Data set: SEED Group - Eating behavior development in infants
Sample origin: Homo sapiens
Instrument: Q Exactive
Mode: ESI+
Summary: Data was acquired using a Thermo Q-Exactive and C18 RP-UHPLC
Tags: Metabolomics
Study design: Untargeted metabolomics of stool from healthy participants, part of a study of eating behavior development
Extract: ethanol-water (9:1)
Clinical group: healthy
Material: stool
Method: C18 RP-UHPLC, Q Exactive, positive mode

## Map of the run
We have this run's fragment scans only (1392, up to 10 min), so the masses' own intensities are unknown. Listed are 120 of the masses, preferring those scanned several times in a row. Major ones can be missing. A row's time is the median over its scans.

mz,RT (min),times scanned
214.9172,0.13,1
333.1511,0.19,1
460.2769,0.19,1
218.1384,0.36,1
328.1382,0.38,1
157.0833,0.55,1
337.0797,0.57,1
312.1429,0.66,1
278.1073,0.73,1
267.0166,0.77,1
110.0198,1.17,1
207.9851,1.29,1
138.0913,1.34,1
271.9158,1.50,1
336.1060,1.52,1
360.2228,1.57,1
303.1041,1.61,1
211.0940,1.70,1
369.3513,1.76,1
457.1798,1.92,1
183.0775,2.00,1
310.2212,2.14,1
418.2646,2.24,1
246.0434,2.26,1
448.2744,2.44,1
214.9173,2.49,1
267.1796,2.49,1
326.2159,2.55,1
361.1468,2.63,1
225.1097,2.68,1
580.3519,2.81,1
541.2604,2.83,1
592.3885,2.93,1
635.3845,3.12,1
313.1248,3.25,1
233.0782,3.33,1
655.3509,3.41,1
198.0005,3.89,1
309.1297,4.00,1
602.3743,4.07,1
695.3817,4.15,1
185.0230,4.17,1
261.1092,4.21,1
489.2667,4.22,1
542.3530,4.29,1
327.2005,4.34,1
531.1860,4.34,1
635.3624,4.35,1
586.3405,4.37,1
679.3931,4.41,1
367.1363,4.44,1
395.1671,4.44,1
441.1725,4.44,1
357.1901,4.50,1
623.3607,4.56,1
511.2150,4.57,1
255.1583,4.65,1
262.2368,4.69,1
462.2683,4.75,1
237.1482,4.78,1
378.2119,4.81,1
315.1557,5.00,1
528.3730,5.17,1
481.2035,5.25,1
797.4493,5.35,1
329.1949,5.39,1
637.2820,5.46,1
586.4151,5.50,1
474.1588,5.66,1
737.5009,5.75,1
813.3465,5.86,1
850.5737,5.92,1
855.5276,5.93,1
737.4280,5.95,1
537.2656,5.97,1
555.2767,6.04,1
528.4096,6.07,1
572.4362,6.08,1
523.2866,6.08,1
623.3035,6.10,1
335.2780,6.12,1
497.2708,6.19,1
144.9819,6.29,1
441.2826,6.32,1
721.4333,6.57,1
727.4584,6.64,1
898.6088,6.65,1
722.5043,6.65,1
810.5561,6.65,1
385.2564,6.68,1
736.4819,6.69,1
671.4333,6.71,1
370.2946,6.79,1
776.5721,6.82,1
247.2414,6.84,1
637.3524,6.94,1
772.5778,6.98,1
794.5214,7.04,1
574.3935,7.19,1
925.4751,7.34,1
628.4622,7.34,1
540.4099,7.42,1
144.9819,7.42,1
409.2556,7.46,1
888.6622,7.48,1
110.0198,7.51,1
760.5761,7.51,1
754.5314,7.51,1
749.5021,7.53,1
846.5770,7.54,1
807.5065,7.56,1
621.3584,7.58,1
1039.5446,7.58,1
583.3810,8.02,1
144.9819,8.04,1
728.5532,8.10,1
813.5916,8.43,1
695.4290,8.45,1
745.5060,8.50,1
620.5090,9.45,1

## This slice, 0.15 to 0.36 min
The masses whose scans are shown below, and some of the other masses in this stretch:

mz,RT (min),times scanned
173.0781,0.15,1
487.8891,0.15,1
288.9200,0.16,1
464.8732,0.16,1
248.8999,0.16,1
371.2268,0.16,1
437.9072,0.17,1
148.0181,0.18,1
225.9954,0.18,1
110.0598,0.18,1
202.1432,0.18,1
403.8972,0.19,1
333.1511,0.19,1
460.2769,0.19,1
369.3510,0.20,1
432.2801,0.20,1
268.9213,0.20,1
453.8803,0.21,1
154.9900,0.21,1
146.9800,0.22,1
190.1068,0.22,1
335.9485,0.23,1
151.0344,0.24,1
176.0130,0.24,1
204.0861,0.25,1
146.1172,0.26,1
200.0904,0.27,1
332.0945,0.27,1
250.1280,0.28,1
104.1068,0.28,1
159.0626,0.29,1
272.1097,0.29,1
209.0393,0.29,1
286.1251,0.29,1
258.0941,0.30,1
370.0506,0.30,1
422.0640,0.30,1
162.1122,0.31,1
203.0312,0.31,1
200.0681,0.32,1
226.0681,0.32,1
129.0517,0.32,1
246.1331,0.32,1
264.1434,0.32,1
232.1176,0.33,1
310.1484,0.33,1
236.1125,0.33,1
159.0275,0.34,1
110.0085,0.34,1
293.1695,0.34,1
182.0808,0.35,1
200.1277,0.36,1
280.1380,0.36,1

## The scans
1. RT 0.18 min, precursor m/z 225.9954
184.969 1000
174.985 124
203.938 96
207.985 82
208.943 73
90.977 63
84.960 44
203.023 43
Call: Reads as inorganic or metal-containing ion. Confidence 0.80.

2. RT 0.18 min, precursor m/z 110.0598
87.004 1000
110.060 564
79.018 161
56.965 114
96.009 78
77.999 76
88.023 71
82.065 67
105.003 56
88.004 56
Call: Ion formula probably C6H8NO+. A better scan would help confirm this. Much of the strong signal is not assigned to this ion.

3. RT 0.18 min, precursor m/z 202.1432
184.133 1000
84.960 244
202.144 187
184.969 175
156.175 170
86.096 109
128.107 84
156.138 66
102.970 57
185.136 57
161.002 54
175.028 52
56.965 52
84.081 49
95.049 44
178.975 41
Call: Ion formula probably C10H20NO3+. Confidence 0.88.

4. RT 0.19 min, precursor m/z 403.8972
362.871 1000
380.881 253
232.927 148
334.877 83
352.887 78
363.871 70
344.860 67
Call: Reads as inorganic or metal-containing ion. Confidence 0.80.

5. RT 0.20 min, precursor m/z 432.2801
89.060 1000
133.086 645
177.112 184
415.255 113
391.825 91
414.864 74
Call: Likely Nonaethylene glycol, OCCOCCOCCOCCOCCOCCOCCOCCOCCO (C18H38O10, [M+NH4]+). Confidence 0.86.
Ranked candidates for C18H38O10 [M+NH4]+:
86% Nonaethylene glycol, OCCOCCOCCOCCOCCOCCOCCOCCOCCO
14% none of these

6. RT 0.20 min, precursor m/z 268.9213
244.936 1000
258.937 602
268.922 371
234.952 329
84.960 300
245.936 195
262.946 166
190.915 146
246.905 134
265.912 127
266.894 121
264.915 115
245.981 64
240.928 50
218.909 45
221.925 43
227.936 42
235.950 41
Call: Reads as inorganic or metal-containing ion. Confidence 0.80.

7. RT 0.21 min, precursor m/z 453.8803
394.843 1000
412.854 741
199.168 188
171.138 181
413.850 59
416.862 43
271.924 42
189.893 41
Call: Reads as inorganic or metal-containing ion. Confidence 0.80.

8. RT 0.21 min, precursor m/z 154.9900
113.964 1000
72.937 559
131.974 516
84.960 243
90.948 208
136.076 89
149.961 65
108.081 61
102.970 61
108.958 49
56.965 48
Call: Reads as inorganic or metal-containing ion. Confidence 0.80.

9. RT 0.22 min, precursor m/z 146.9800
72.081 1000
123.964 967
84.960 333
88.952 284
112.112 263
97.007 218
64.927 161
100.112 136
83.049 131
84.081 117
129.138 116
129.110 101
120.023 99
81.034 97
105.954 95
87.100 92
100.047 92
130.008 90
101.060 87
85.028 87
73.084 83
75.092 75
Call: Reads as inorganic or metal-containing ion. A better scan would help confirm this. Confidence 0.78.

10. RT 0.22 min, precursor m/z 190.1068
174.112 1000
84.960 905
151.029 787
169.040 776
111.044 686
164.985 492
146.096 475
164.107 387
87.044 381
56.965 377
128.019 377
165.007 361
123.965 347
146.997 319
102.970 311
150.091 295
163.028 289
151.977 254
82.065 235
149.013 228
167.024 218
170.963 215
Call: Ion formula probably C8H16NO4+. Much of the strong signal is not assigned to this ion.

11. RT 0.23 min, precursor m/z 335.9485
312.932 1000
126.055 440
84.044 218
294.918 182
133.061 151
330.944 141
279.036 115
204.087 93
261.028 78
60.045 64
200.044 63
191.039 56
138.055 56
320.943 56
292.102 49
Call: Reads as inorganic or metal-containing ion. A better scan would help confirm this. Confidence 0.76.

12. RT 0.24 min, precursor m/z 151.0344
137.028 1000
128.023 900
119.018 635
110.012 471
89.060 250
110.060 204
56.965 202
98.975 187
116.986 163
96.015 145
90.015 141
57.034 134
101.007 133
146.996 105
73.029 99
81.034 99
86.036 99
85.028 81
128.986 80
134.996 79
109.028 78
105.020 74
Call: Likely magnesium adduct ion: MgC5H7N2O2+. A better scan would help confirm this. Confidence 0.64.

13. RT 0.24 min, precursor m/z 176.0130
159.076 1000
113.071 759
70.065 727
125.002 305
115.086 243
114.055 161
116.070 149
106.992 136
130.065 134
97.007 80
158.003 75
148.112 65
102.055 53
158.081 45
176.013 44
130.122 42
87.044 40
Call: Likely calcium adduct ion: CaC6H6N3O+. A better scan would help confirm this. Confidence 0.81.

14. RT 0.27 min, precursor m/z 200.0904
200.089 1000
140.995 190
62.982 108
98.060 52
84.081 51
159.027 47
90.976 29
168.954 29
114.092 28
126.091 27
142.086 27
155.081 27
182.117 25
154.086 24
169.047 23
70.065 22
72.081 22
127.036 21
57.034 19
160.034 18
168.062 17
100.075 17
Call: Losses from the precursor: CH2O2 to 154.086, C2H2O3 to 126.091. Fragments with one fitting formula: 142.086 C7H12NO2+, 126.091 C7H12NO+, 114.092 C6H12NO+, 98.060 C5H8NO+, 84.081 C5H10N+. Possible markers: 84.081 (lysine or pipecolate immonium).

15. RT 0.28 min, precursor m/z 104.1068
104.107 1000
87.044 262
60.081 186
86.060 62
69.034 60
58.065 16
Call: Ion formula C5H14NO+; adduct and structure open.

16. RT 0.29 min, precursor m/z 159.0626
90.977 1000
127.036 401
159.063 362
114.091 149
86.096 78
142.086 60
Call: Losses from the precursor: CH4O to 127.036.

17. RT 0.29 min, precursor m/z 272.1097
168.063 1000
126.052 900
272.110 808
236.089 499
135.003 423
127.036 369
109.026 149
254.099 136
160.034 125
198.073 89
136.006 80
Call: Ion formula probably C10H19NNaO6+. Another ion of the same compound would help confirm this. Confidence 0.72.

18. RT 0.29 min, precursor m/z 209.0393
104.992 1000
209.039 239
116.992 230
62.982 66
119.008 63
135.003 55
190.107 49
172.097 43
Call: Ranked ion formulas (unconfirmed): C7H14O3PS+ 0.10.

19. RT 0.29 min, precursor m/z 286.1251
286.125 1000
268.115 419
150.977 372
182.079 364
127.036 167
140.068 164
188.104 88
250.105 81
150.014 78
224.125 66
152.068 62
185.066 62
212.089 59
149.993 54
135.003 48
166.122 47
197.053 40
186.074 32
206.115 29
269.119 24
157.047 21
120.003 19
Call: Ion formula probably C11H21NNaO6+. Confidence 0.60.

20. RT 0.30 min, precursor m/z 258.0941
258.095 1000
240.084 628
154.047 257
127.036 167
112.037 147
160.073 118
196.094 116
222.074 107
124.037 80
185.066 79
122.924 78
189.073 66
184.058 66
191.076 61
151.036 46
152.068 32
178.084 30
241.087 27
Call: Ion formula probably C9H17NNaO6+. Confidence 0.60.

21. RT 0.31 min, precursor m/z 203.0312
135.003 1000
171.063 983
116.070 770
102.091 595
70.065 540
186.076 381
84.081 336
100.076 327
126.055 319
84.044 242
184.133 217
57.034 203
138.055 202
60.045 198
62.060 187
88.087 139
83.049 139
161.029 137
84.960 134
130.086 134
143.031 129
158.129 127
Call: Fragments with one fitting formula: 126.055 C6H8NO2+, 84.044 C4H6NO+, 70.065 C4H8N+, 60.045 C2H6NO+, 57.034 C3H5O+. Possible markers: 84.044 (glutamate or glutamine fragment), 70.065 (proline immonium).

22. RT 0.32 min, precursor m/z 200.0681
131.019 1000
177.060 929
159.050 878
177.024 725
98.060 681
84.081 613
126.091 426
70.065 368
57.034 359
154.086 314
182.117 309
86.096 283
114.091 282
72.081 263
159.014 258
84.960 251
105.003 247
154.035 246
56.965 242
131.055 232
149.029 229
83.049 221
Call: Ion formula probably C7H15KNO3+. Another ion of the same compound would help confirm this.

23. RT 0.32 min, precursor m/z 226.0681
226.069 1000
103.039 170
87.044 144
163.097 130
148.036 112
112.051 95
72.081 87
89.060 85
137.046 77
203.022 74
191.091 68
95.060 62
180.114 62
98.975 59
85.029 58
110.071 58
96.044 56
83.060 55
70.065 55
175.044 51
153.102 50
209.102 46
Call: Ion formula probably C8H13NNaO5+. A better scan would help confirm this. Confidence 0.79.

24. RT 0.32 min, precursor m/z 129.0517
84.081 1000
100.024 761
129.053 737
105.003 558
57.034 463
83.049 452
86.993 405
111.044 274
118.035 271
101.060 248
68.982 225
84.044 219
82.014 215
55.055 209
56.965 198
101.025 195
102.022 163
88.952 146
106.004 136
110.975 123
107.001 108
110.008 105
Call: Fragments with one fitting formula: 84.044 C4H6NO+. Possible markers: 84.044 (glutamate or glutamine fragment).

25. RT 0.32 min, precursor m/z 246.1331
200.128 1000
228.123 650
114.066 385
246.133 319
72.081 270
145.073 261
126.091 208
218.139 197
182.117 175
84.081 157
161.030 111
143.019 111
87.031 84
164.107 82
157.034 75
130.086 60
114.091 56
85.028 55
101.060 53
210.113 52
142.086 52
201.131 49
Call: C11H20NO5+; most likely C11H19NO5 as [M+H]+. No structure assigned. Confidence 0.74. Class: Carboxylic acids and derivatives.

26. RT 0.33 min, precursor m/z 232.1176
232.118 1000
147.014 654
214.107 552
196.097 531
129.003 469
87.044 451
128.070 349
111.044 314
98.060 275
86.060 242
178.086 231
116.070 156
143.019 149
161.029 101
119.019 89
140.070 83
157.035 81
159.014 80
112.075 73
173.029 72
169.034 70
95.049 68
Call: Ion formula C10H18NO5+; adduct and structure open. Confidence 0.98.

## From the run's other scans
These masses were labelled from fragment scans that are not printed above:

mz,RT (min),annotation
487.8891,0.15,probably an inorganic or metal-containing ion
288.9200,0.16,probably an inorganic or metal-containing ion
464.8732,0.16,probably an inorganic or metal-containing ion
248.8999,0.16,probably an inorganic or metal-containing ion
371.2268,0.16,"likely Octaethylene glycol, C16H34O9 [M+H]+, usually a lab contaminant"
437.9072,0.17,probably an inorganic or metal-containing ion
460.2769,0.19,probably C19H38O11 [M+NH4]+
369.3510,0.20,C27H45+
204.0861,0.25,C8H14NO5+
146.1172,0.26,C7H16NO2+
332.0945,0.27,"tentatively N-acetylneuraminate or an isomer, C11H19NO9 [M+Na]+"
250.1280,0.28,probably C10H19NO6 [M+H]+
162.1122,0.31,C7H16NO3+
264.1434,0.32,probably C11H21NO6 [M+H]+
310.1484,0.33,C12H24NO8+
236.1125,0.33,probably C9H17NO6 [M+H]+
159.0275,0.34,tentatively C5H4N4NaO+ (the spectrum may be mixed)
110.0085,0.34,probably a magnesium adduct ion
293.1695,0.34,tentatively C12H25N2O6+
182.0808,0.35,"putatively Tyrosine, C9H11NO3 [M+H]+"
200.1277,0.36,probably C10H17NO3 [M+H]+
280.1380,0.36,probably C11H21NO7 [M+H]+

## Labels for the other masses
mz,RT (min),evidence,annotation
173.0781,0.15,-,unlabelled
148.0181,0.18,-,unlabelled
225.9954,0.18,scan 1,probably an inorganic or metal-containing ion
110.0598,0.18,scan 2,tentatively C6H8NO+ (the spectrum may be mixed)
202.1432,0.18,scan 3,tentatively C10H20NO3+
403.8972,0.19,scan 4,probably an inorganic or metal-containing ion
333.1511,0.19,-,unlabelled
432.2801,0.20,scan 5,"likely Nonaethylene glycol, C18H38O10 [M+NH4]+, usually a lab contaminant"
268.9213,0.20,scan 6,probably an inorganic or metal-containing ion
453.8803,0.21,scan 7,probably an inorganic or metal-containing ion
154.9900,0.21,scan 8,probably an inorganic or metal-containing ion
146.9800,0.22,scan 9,probably an inorganic or metal-containing ion
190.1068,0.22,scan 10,tentatively C8H16NO4+ (the spectrum may be mixed)
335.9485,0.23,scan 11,probably an inorganic or metal-containing ion
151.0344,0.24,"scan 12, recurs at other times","probably a magnesium adduct ion (perhaps background, or a peak's tail)"
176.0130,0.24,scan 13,probably a calcium adduct ion
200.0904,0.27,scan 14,unlabelled
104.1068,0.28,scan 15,probably C5H14NO+
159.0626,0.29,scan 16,unlabelled
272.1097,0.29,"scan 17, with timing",probably [M+Na]+ of the molecule that gives 250.1280 (C10H19NO6)
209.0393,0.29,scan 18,unlabelled
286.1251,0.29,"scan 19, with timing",probably [M+Na]+ of the molecule that gives 264.1434 (C11H21NO6)
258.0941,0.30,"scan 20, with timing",probably [M+Na]+ of the molecule that gives 236.1125 (C9H17NO6)
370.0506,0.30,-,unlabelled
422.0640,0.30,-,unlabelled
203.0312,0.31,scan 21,unlabelled
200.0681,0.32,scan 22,tentatively C7H15KNO3+
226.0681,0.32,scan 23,tentatively C8H13NNaO5+
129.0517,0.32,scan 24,unlabelled
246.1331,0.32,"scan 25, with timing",probably [M+H-H2O]+ of the molecule that gives 264.1434 (C11H21NO6)
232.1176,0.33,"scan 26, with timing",probably [M+H-H2O]+ of the molecule that gives 250.1280 (C10H19NO6)

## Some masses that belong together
- At 0.28 min, 3 masses probably come from one molecule, C10H19NO6: 250.1280 [M+H]+, 272.1097 [M+Na]+ and 232.1176 [M+H-H2O]+.
- At 0.32 min, 3 masses probably come from one molecule, C11H21NO6: 264.1434 [M+H]+, 286.1251 [M+Na]+ and 246.1331 [M+H-H2O]+.
- At 0.33 min, 2 masses probably come from one molecule, C9H17NO6: 236.1125 [M+H]+ and 258.0941 [M+Na]+.